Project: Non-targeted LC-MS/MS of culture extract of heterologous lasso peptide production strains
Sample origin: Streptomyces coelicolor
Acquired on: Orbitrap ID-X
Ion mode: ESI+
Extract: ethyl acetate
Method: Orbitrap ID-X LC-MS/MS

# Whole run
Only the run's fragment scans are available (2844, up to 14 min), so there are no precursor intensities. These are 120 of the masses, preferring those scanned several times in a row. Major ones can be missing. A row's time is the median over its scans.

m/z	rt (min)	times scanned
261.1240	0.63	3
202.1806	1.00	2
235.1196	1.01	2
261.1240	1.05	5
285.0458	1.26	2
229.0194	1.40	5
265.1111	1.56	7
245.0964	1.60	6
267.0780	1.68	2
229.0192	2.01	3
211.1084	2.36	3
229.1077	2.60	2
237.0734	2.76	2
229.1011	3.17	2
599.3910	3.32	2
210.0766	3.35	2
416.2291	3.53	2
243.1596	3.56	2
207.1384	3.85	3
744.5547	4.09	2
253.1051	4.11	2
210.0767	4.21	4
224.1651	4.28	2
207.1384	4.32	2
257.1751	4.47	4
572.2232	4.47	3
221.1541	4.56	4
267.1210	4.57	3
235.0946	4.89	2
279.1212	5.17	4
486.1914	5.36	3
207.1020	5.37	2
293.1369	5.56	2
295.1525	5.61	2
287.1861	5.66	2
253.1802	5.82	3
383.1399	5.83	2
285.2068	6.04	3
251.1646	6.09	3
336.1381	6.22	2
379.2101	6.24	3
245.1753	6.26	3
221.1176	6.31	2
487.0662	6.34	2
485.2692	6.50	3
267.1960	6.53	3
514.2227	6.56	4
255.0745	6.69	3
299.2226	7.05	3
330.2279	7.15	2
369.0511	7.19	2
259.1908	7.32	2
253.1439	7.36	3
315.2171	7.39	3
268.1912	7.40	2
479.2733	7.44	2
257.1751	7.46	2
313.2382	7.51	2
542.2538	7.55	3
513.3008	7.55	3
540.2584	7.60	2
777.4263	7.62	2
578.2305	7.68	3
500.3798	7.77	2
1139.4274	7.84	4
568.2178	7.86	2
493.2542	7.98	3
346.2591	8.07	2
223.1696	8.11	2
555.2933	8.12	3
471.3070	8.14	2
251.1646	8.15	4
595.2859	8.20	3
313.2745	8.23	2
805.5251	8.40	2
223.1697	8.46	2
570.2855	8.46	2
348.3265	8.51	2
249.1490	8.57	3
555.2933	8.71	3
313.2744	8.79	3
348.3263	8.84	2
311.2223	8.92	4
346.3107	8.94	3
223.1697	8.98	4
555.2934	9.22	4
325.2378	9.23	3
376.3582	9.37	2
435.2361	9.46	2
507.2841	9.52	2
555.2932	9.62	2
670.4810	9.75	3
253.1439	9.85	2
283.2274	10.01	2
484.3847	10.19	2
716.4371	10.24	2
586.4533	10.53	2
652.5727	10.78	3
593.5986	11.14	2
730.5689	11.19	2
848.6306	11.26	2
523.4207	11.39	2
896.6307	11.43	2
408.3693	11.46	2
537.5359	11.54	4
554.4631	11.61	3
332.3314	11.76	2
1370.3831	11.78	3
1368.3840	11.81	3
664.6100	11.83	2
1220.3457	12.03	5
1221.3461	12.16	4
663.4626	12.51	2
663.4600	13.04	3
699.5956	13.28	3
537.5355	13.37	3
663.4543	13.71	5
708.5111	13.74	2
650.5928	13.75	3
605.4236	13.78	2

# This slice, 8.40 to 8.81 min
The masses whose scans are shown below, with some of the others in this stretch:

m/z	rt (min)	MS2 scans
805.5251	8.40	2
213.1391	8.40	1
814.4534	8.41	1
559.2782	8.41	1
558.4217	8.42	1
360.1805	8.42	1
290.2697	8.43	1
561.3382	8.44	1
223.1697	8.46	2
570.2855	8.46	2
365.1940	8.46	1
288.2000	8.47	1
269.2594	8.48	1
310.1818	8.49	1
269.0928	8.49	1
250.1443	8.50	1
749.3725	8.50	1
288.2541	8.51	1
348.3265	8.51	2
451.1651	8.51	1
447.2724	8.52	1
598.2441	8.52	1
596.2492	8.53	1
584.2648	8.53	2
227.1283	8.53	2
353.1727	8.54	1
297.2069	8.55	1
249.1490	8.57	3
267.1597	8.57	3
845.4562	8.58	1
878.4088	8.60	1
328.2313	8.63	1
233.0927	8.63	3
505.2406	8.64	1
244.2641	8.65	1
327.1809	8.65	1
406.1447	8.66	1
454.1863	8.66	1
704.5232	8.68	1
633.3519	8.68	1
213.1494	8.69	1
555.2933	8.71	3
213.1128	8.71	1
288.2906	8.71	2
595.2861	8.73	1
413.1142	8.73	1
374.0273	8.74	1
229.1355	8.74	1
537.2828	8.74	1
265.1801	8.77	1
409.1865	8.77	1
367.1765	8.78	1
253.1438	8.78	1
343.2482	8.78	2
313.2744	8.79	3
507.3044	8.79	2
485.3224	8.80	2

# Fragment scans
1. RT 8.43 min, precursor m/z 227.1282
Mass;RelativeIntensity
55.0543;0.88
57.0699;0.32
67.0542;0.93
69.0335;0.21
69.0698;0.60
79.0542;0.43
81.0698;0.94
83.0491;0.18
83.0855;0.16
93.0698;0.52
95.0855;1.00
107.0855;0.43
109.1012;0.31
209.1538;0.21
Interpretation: Likely formula C12H18O4 ([M+H]+, ion C12H19O4+).
Peak formulas, by exact mass: 55.0543: C4H7+ loss of C8H12O4; 57.0699: C4H9+ loss of C8H10O4; 67.0542: C5H7+ loss of C7H12O4; 69.0335: C4H5O+ loss of C8H14O3; 69.0698: C5H9+ loss of C7H10O4; 79.0542: C6H7+ loss of C6H12O4; 81.0698: C6H9+ loss of C6H10O4; 83.0491: C5H7O+ loss of C7H12O3; 83.0855: C6H11+ loss of C6H8O4; 93.0698: C7H9+ loss of C5H10O4; 95.0855: C7H11+ loss of C5H8O4; 107.0855: C8H11+ loss of C4H8O4; 109.1012: C8H13+ loss of C4H6O4

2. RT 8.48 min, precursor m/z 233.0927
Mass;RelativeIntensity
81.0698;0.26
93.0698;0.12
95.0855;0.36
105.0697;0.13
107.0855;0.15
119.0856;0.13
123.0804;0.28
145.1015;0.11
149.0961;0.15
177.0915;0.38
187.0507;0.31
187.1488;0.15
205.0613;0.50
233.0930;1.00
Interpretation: [M+H]+ of C12H12N2O3; best candidate, uncertain: nalidixic acid, CCn1cc(C(=O)O)c(=O)c2ccc(C)nc21.
Peak formulas, by exact mass: 81.0698: C6H9+ loss of C6H4N2O3; 93.0698: C7H9+ loss of C5H4N2O3; 105.0697: C8H9+ loss of C4H4N2O3; 107.0855: C8H11+ loss of C4H2N2O3; 119.0856: C9H11+ loss of C3H2N2O3; 123.0804: C8H11O+ loss of C4H2N2O2; 145.1015: C11H13+ loss of CN2O3; 149.0961: C10H13O+ loss of C2N2O2; 177.0915: C11H13O2+ loss of CN2O; 187.0507: C10H7N2O2+ loss of C2H6O; 205.0613: C10H9N2O3+ loss of C2H4; 233.0930: C12H13N2O3+ (precursor)
Chance of each structure for C12H12N2O3 [M+H]+: nalidixic acid, CCn1cc(C(=O)O)c(=O)c2ccc(C)nc21, p=0.57; none of these, p=0.43

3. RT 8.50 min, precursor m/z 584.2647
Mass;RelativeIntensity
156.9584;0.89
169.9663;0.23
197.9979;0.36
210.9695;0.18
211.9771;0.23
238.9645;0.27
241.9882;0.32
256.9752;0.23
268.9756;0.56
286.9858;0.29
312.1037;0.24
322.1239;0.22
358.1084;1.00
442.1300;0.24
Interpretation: No confident formula. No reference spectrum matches.

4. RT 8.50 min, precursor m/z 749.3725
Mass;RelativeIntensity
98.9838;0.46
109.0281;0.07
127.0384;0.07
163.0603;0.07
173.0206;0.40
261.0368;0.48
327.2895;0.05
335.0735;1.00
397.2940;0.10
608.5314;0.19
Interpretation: Likely LPIM1(17:0/0:0), CCCCCCCCCCCCCCCCC(=O)OCC(O)COP(=O)(O)OC1C(O)C(O)C(O)C(O)C1OC1OC(CO)C(O)C(O)C1O or a close isomer (C32H61O17P, [M+H]+).
Peak formulas, by exact mass: 98.9838: H4O4P+; 109.0281: C6H5O2+; 127.0384: C6H7O3+; 163.0603: C6H11O5+; 173.0206: C3H10O6P+; 261.0368: C6H14O9P+; 327.2895: C20H39O3+; 335.0735: C9H20O11P+; 397.2940: C23H41O5+

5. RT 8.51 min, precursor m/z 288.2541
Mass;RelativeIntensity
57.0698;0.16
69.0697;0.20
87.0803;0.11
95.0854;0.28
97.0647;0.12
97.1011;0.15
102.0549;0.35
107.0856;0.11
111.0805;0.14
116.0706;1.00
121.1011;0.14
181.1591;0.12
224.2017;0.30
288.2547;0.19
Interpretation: Likely formula C16H33NO3 ([M+H]+, ion C16H34NO3+).
Peak formulas, by exact mass: 57.0698: C4H9+; 69.0697: C5H9+; 87.0803: C5H11O+; 95.0854: C7H11+; 97.0647: C6H9O+; 97.1011: C7H13+ loss of C9H21NO3; 102.0549: C4H8NO2+ loss of C12H26O; 107.0856: C8H11+; 111.0805: C7H11O+; 116.0706: C5H10NO2+ loss of C11H24O; 121.1011: C9H13+; 224.2017: C14H26NO+; 288.2547: C16H34NO3+ (precursor)

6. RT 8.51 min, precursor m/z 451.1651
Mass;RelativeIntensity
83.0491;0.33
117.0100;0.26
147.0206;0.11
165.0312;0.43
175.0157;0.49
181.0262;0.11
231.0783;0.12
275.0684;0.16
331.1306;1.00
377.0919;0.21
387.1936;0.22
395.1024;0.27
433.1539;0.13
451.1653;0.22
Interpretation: Ion formula probably C19H33O8P2+.
Peak formulas, by exact mass: 83.0491: C5H7O+; 147.0206: C5H8O3P+; 165.0312: C5H10O4P+; 175.0157: C6H8O4P+; 181.0262: C5H10O5P+; 231.0783: C10H16O4P+; 377.0919: C15H23O7P2+ loss of C4H10O; 395.1024: C15H25O8P2+ loss of C4H8; 433.1539: C19H31O7P2+ loss of H2O; 451.1653: C19H33O8P2+ (precursor)

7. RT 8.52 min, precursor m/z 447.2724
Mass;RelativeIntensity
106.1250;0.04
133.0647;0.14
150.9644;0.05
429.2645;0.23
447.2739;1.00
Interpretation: Ion formula probably C24H40NaO6+.

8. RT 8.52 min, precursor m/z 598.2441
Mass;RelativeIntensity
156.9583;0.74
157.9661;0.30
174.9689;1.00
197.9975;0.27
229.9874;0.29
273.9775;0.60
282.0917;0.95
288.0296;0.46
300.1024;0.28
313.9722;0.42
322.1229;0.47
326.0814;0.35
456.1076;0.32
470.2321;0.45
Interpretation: Formula candidates: C27H40N3O10S+, score 0.13. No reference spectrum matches.

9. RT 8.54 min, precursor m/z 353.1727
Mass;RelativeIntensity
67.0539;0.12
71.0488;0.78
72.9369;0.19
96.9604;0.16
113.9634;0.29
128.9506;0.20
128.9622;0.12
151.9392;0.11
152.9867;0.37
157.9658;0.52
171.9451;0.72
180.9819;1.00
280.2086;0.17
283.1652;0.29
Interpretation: By mass alone: 71.0488 C4H7O+, 67.0539 C5H7+. No confident formula. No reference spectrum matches.

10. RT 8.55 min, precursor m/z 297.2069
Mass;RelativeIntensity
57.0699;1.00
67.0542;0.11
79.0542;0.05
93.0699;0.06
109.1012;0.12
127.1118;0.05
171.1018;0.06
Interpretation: Likely formula C17H28O4 ([M+H]+, ion C17H29O4+).
Peak formulas, by exact mass: 57.0699: C4H9+; 67.0542: C5H7+; 79.0542: C6H7+; 93.0699: C7H9+; 109.1012: C8H13+ loss of C9H16O4; 127.1118: C8H15O+ loss of C9H14O3; 171.1018: C9H15O3+ loss of C8H14O

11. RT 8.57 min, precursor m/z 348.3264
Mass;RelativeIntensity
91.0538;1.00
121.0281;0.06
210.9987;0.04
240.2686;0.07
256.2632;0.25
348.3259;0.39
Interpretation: Likely formula C23H42NO ([M]+, ion C23H42NO+).
Peak formulas, by exact mass: 91.0538: C7H7+; 240.2686: C16H34N+ loss of C7H8O; 256.2632: C16H34NO+ loss of C7H8; 348.3259: C23H42NO+ (precursor)
Chance of each structure for C23H42NO [M]+: CCCCCCCCCCCCC(O)C[N+](C)(C)Cc1ccccc1 (in silico), p=0.16; none of these, p=0.84

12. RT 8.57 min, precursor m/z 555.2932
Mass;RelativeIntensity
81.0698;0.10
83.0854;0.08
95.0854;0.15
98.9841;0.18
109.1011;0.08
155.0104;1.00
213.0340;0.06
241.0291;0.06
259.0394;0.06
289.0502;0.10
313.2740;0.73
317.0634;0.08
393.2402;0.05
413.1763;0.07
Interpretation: Likely the lipid LPI 16:0 (C25H49O12P, [M+H-H2O]+).
Peak formulas, by exact mass: 81.0698: C6H9+; 83.0854: C6H11+; 95.0854: C7H11+; 98.9841: H4O4P+; 109.1011: C8H13+; 155.0104: C3H8O5P+; 313.2740: C19H37O3+; 317.0634: C9H18O10P+; 393.2402: C19H38O6P+ loss of C6H10O5

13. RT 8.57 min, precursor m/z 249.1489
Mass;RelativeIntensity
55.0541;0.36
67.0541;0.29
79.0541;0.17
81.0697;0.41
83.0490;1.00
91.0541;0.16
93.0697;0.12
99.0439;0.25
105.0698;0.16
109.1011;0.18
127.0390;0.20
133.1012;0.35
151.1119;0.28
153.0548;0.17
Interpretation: Composition C15H21O3+; not identified further.
Peak formulas, by exact mass: 55.0541: C4H7+ loss of C11H14O3; 67.0541: C5H7+ loss of C10H14O3; 79.0541: C6H7+ loss of C9H14O3; 81.0697: C6H9+ loss of C9H12O3; 83.0490: C5H7O+ loss of C10H14O2; 91.0541: C7H7+ loss of C8H14O3; 93.0697: C7H9+ loss of C8H12O3; 99.0439: C5H7O2+ loss of C10H14O; 105.0698: C8H9+ loss of C7H12O3; 109.1011: C8H13+ loss of C7H8O3; 127.0390: C6H7O3+ loss of C9H14; 133.1012: C10H13+ loss of C5H8O3; 151.1119: C10H15O+ loss of C5H6O2; 153.0548: C8H9O3+ loss of C7H12

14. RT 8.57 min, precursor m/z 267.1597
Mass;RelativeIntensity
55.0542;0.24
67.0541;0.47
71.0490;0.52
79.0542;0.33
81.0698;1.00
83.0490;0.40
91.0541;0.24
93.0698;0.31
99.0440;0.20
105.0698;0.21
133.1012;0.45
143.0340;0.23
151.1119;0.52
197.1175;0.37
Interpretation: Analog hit: Jasmonic acid | CCC=CCC1C(=O)CCC1CC(=O)O | [M+H]+ | delta +56.0262 | +C3H4O. Formula C15H22O4, [M+H]+. The formula is firmer than the structure.
Peak formulas, by exact mass: 55.0542: C4H7+; 67.0541: C5H7+; 71.0490: C4H7O+ loss of C11H16O3; 79.0542: C6H7+ loss of C9H16O4; 81.0698: C6H9+ loss of C9H14O4; 83.0490: C5H7O+ loss of C10H16O3; 91.0541: C7H7+ loss of C8H16O4; 93.0698: C7H9+ loss of C8H14O4; 99.0440: C5H7O2+ loss of C10H16O2; 105.0698: C8H9+ loss of C7H14O4; 133.1012: C10H13+ loss of C5H10O4; 151.1119: C10H15O+ loss of C5H8O3

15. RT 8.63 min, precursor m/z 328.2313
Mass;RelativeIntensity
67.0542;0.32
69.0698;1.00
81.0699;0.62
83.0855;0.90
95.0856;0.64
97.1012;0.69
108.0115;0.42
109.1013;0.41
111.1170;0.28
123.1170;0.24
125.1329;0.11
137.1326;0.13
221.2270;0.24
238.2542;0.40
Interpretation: Ion formula probably C18H34NO2S+.
Peak formulas, by exact mass: 67.0542: C5H7+; 69.0698: C5H9+; 81.0699: C6H9+; 83.0855: C6H11+; 95.0856: C7H11+; 97.1012: C7H13+; 108.0115: C2H6NO2S+; 109.1013: C8H13+; 111.1170: C8H15+; 123.1170: C9H15+; 125.1329: C9H17+; 137.1326: C10H17+ loss of C8H17NO2S; 221.2270: C16H29+ loss of C2H5NO2S

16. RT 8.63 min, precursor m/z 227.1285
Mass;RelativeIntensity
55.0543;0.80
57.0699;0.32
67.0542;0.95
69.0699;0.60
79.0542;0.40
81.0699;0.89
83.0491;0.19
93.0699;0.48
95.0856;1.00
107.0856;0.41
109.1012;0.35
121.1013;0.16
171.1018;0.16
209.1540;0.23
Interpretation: Losses from the precursor: C5H8O4 to 95.0856, C6H10O4 to 81.0699. By mass alone: 171.1018 C9H15O3+, 121.1013 C9H13+, 109.1012 C8H13+, 107.0856 C8H11+, 95.0856 C7H11+, 93.0699 C7H9+, 83.0491 C5H7O+, 81.0699 C6H9+, 79.0542 C6H7+, 69.0699 C5H9+, 67.0542 C5H7+, 57.0699 C4H9+, 55.0543 C4H7+. No confident formula. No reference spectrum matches.

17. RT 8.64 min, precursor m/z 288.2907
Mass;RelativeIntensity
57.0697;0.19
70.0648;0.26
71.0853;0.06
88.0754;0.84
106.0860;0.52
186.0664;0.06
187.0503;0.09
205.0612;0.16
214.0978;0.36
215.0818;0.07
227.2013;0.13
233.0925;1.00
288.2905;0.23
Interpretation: Ion formula probably C17H38NO2+.
Peak formulas, by exact mass: 57.0697: C4H9+; 70.0648: C4H8N+; 71.0853: C5H11+; 88.0754: C4H10NO+; 106.0860: C4H12NO2+ loss of C13H26; 288.2905: C17H38NO2+ (precursor)

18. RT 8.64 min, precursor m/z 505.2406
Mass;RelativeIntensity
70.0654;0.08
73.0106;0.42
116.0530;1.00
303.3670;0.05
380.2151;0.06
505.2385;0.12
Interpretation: By mass alone: 70.0654 C4H8N+. Formula candidates: C23H41N2O6S2+, score 0.10. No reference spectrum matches.

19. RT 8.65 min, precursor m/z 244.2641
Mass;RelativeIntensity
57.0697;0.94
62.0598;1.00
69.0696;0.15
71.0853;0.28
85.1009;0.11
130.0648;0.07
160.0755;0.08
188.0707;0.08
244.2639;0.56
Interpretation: Likely formula C15H33NO ([M+H]+, ion C15H34NO+).
Peak formulas, by exact mass: 57.0697: C4H9+ loss of C11H25NO; 62.0598: C2H8NO+ loss of C13H26; 69.0696: C5H9+; 71.0853: C5H11+ loss of C10H23NO; 85.1009: C6H13+ loss of C9H21NO; 244.2639: C15H34NO+ (precursor)
Chance of each structure for C15H33NO [M+H]+: 2-(tridecan-2-ylamino)ethanol, CCCCCCCCCCCC(C)NCCO, p=0.15; none of these, p=0.85

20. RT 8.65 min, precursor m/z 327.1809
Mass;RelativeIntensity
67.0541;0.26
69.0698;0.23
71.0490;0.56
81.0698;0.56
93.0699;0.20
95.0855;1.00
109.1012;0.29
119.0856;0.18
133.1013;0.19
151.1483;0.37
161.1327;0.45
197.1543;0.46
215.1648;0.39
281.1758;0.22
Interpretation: Composition C17H27O6+; not identified further.
Peak formulas, by exact mass: 67.0541: C5H7+; 69.0698: C5H9+; 71.0490: C4H7O+; 81.0698: C6H9+; 93.0699: C7H9+; 95.0855: C7H11+; 109.1012: C8H13+; 119.0856: C9H11+; 133.1013: C10H13+ loss of C7H14O6; 151.1483: C11H19+ loss of C6H8O6; 161.1327: C12H17+ loss of C5H10O6; 197.1543: C12H21O2+ loss of C5H6O4; 215.1648: C12H23O3+ loss of C5H4O3

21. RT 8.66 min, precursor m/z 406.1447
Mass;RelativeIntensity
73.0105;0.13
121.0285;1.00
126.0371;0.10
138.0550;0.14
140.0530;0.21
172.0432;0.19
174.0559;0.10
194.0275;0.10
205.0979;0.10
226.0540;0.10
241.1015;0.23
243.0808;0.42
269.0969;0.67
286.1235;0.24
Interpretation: By mass alone: 138.0550 C7H8NO2+. No confident formula. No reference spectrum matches.

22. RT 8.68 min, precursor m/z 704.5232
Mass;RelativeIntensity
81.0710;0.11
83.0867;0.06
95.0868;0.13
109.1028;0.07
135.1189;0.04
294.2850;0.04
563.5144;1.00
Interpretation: Composition C38H75NO8P+; not identified further.
Peak formulas, by exact mass: 563.5144: C33H72O4P+ loss of C5H3NO4

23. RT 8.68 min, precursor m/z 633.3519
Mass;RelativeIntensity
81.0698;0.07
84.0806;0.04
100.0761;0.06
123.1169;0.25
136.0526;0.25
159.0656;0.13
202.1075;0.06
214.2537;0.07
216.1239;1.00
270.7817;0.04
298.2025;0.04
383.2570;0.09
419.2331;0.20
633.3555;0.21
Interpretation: By mass alone: 123.1169 C9H15+, 100.0761 C5H10NO+, 81.0698 C6H9+. No confident formula. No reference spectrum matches.

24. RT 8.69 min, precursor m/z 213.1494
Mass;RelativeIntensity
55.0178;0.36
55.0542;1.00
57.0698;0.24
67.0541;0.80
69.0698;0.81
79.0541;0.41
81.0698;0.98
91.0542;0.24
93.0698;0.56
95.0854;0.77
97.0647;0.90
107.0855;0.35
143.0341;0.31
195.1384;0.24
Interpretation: Composition C12H21O3+; not identified further.
Peak formulas, by exact mass: 55.0178: C3H3O+ loss of C9H18O2; 55.0542: C4H7+ loss of C8H14O3; 57.0698: C4H9+ loss of C8H12O3; 67.0541: C5H7+ loss of C7H14O3; 69.0698: C5H9+ loss of C7H12O3; 79.0541: C6H7+ loss of C6H14O3; 81.0698: C6H9+ loss of C6H12O3; 91.0542: C7H7+; 93.0698: C7H9+ loss of C5H12O3; 95.0854: C7H11+ loss of C5H10O3; 97.0647: C6H9O+ loss of C6H12O2; 107.0855: C8H11+ loss of C4H10O3; 195.1384: C12H19O2+ loss of H2O

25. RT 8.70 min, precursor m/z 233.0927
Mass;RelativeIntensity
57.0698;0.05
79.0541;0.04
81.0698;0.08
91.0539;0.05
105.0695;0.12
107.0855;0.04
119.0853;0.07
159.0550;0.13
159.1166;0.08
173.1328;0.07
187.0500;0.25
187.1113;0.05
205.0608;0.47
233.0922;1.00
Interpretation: [M+H]+ of C12H12N2O3; best candidate, uncertain: nalidixic acid, CCn1cc(C(=O)O)c(=O)c2ccc(C)nc21. This spectrum alone may not be enough to confirm it.
Peak formulas, by exact mass: 57.0698: C4H9+ loss of C8H4N2O3; 79.0541: C6H7+ loss of C6H6N2O3; 81.0698: C6H9+ loss of C6H4N2O3; 91.0539: C7H7+ loss of C5H6N2O3; 105.0695: C8H9+ loss of C4H4N2O3; 107.0855: C8H11+ loss of C4H2N2O3; 119.0853: C9H11+ loss of C3H2N2O3; 159.0550: C9H7N2O+ loss of C3H6O2; 187.0500: C10H7N2O2+ loss of C2H6O; 205.0608: C10H9N2O3+ loss of C2H4; 233.0922: C12H13N2O3+ (precursor)
Chance of each structure for C12H12N2O3 [M+H]+: nalidixic acid, CCn1cc(C(=O)O)c(=O)c2ccc(C)nc21, p=0.55; none of these, p=0.45

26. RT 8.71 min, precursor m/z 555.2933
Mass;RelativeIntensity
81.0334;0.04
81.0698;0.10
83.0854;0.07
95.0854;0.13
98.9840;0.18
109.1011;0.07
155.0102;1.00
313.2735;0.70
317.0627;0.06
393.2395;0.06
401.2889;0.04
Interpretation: Likely the lipid LPI 16:0 (C25H49O12P, [M+H-H2O]+).
Peak formulas, by exact mass: 81.0334: C5H5O+; 81.0698: C6H9+; 83.0854: C6H11+; 95.0854: C7H11+; 98.9840: H4O4P+; 109.1011: C8H13+; 155.0102: C3H8O5P+; 313.2735: C19H37O3+; 317.0627: C9H18O10P+; 393.2395: C19H38O6P+ loss of C6H10O5; 401.2889: C22H41O6+ loss of C3H7O5P

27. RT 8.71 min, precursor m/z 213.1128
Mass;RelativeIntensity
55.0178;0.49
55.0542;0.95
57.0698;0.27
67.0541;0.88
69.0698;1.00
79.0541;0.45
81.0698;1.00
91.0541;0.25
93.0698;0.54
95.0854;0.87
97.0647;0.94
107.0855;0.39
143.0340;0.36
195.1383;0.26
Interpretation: Composition C11H17O4+; not identified further.
Peak formulas, by exact mass: 55.0178: C3H3O+ loss of C8H14O3; 55.0542: C4H7+ loss of C7H10O4; 57.0698: C4H9+ loss of C7H8O4; 67.0541: C5H7+ loss of C6H10O4; 69.0698: C5H9+ loss of C6H8O4; 79.0541: C6H7+ loss of C5H10O4; 81.0698: C6H9+ loss of C5H8O4; 91.0541: C7H7+ loss of C4H10O4; 93.0698: C7H9+ loss of C4H8O4; 95.0854: C7H11+ loss of C4H6O4; 97.0647: C6H9O+ loss of C5H8O3; 107.0855: C8H11+ loss of C3H6O4; 143.0340: C6H7O4+ loss of C5H10

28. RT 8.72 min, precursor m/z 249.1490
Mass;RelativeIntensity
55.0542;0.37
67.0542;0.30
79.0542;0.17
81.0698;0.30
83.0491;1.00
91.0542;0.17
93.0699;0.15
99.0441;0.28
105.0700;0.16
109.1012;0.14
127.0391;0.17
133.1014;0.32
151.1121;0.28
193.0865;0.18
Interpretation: Composition C15H21O3+; not identified further.
Peak formulas, by exact mass: 55.0542: C4H7+ loss of C11H14O3; 67.0542: C5H7+ loss of C10H14O3; 79.0542: C6H7+ loss of C9H14O3; 81.0698: C6H9+ loss of C9H12O3; 83.0491: C5H7O+ loss of C10H14O2; 91.0542: C7H7+ loss of C8H14O3; 93.0699: C7H9+ loss of C8H12O3; 99.0441: C5H7O2+ loss of C10H14O; 105.0700: C8H9+ loss of C7H12O3; 109.1012: C8H13+ loss of C7H8O3; 127.0391: C6H7O3+ loss of C9H14; 133.1014: C10H13+ loss of C5H8O3; 151.1121: C10H15O+ loss of C5H6O2; 193.0865: C11H13O3+ loss of C4H8

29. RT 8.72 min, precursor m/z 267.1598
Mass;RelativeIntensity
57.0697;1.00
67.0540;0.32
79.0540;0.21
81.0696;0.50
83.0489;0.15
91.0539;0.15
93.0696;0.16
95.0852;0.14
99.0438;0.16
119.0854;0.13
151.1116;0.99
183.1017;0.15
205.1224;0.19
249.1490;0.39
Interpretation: Composition C15H23O4+; not identified further.
Peak formulas, by exact mass: 57.0697: C4H9+; 67.0540: C5H7+; 79.0540: C6H7+ loss of C9H16O4; 81.0696: C6H9+ loss of C9H14O4; 83.0489: C5H7O+ loss of C10H16O3; 91.0539: C7H7+ loss of C8H16O4; 93.0696: C7H9+ loss of C8H14O4; 95.0852: C7H11+ loss of C8H12O4; 99.0438: C5H7O2+ loss of C10H16O2; 119.0854: C9H11+ loss of C6H12O4; 151.1116: C10H15O+ loss of C5H8O3; 183.1017: C10H15O3+ loss of C5H8O; 205.1224: C13H17O2+ loss of C2H6O2; 249.1490: C15H21O3+ loss of H2O

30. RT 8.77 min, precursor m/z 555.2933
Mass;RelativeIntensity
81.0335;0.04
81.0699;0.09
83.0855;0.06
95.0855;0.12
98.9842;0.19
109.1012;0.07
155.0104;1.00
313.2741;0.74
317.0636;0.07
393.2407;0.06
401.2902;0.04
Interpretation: Likely the lipid LPI 16:0 (C25H49O12P, [M+H-H2O]+).
Peak formulas, by exact mass: 81.0335: C5H5O+; 81.0699: C6H9+; 83.0855: C6H11+; 95.0855: C7H11+; 98.9842: H4O4P+; 109.1012: C8H13+; 155.0104: C3H8O5P+; 313.2741: C19H37O3+; 317.0636: C9H18O10P+; 393.2407: C19H38O6P+ loss of C6H10O5; 401.2902: C22H41O6+ loss of C3H7O5P

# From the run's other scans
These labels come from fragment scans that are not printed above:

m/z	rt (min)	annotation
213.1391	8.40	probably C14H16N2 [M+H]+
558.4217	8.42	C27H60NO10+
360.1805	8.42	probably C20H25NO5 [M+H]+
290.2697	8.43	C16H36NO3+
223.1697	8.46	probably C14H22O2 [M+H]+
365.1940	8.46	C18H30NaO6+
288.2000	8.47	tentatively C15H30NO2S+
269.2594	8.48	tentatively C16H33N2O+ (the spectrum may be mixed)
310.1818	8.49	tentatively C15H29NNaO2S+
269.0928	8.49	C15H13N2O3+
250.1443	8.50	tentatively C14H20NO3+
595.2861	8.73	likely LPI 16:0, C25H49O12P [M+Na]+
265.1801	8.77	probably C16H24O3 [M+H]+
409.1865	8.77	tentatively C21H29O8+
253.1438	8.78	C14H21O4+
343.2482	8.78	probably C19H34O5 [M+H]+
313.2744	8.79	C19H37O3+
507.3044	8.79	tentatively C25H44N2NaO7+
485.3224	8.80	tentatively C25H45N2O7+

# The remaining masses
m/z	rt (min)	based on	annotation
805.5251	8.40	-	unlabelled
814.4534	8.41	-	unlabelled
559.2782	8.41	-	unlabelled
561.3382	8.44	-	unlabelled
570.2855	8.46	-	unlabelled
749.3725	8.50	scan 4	likely LPIM1(17:0/0:0) or an isomer, C32H61O17P [M+H]+
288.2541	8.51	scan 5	probably C16H33NO3 [M+H]+
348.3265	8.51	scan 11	probably C23H42NO [M]+
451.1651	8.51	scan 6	tentatively C19H33O8P2+
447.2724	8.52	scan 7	tentatively C24H40NaO6+
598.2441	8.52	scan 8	unlabelled
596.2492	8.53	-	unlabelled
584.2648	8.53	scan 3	unlabelled
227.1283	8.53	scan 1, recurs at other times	probably C12H18O4 [M+H]+ (perhaps background, or a peak's tail)
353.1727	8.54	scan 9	unlabelled
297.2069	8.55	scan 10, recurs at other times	probably C17H28O4 [M+H]+ (perhaps background, or a peak's tail)
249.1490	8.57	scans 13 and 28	C15H21O3+
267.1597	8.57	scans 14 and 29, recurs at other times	probably C15H22O4 [M+H]+ (perhaps background, or a peak's tail)
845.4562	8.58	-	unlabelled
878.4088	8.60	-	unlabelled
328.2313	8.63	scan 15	tentatively C18H34NO2S+
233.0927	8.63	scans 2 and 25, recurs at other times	tentatively nalidixic acid, C12H12N2O3 [M+H]+ (perhaps background, or a peak's tail)
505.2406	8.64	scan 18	unlabelled
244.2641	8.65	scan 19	probably C15H33NO [M+H]+
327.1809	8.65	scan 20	C17H27O6+
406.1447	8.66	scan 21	unlabelled
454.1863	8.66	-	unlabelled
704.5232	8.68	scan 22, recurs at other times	C38H75NO8P+ (perhaps background, or a peak's tail)
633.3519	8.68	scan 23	unlabelled
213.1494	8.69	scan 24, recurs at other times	C12H21O3+ (perhaps background, or a peak's tail)
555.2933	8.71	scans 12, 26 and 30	likely LPI 16:0, C25H49O12P [M+H-H2O]+
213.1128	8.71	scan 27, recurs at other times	C11H17O4+ (perhaps background, or a peak's tail)
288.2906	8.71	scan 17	tentatively C17H38NO2+
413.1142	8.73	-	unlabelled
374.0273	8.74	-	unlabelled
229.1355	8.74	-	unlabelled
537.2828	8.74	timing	probably [M+H-2H2O]+ of the molecule that gives 555.2933 (likely LPI 16:0)
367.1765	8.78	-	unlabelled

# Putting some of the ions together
- At 8.71 min, 2 masses probably come from one molecule, likely LPI 16:0 (C25H49O12P): 555.2933 [M+H-H2O]+ and 537.2828 [M+H-2H2O]+.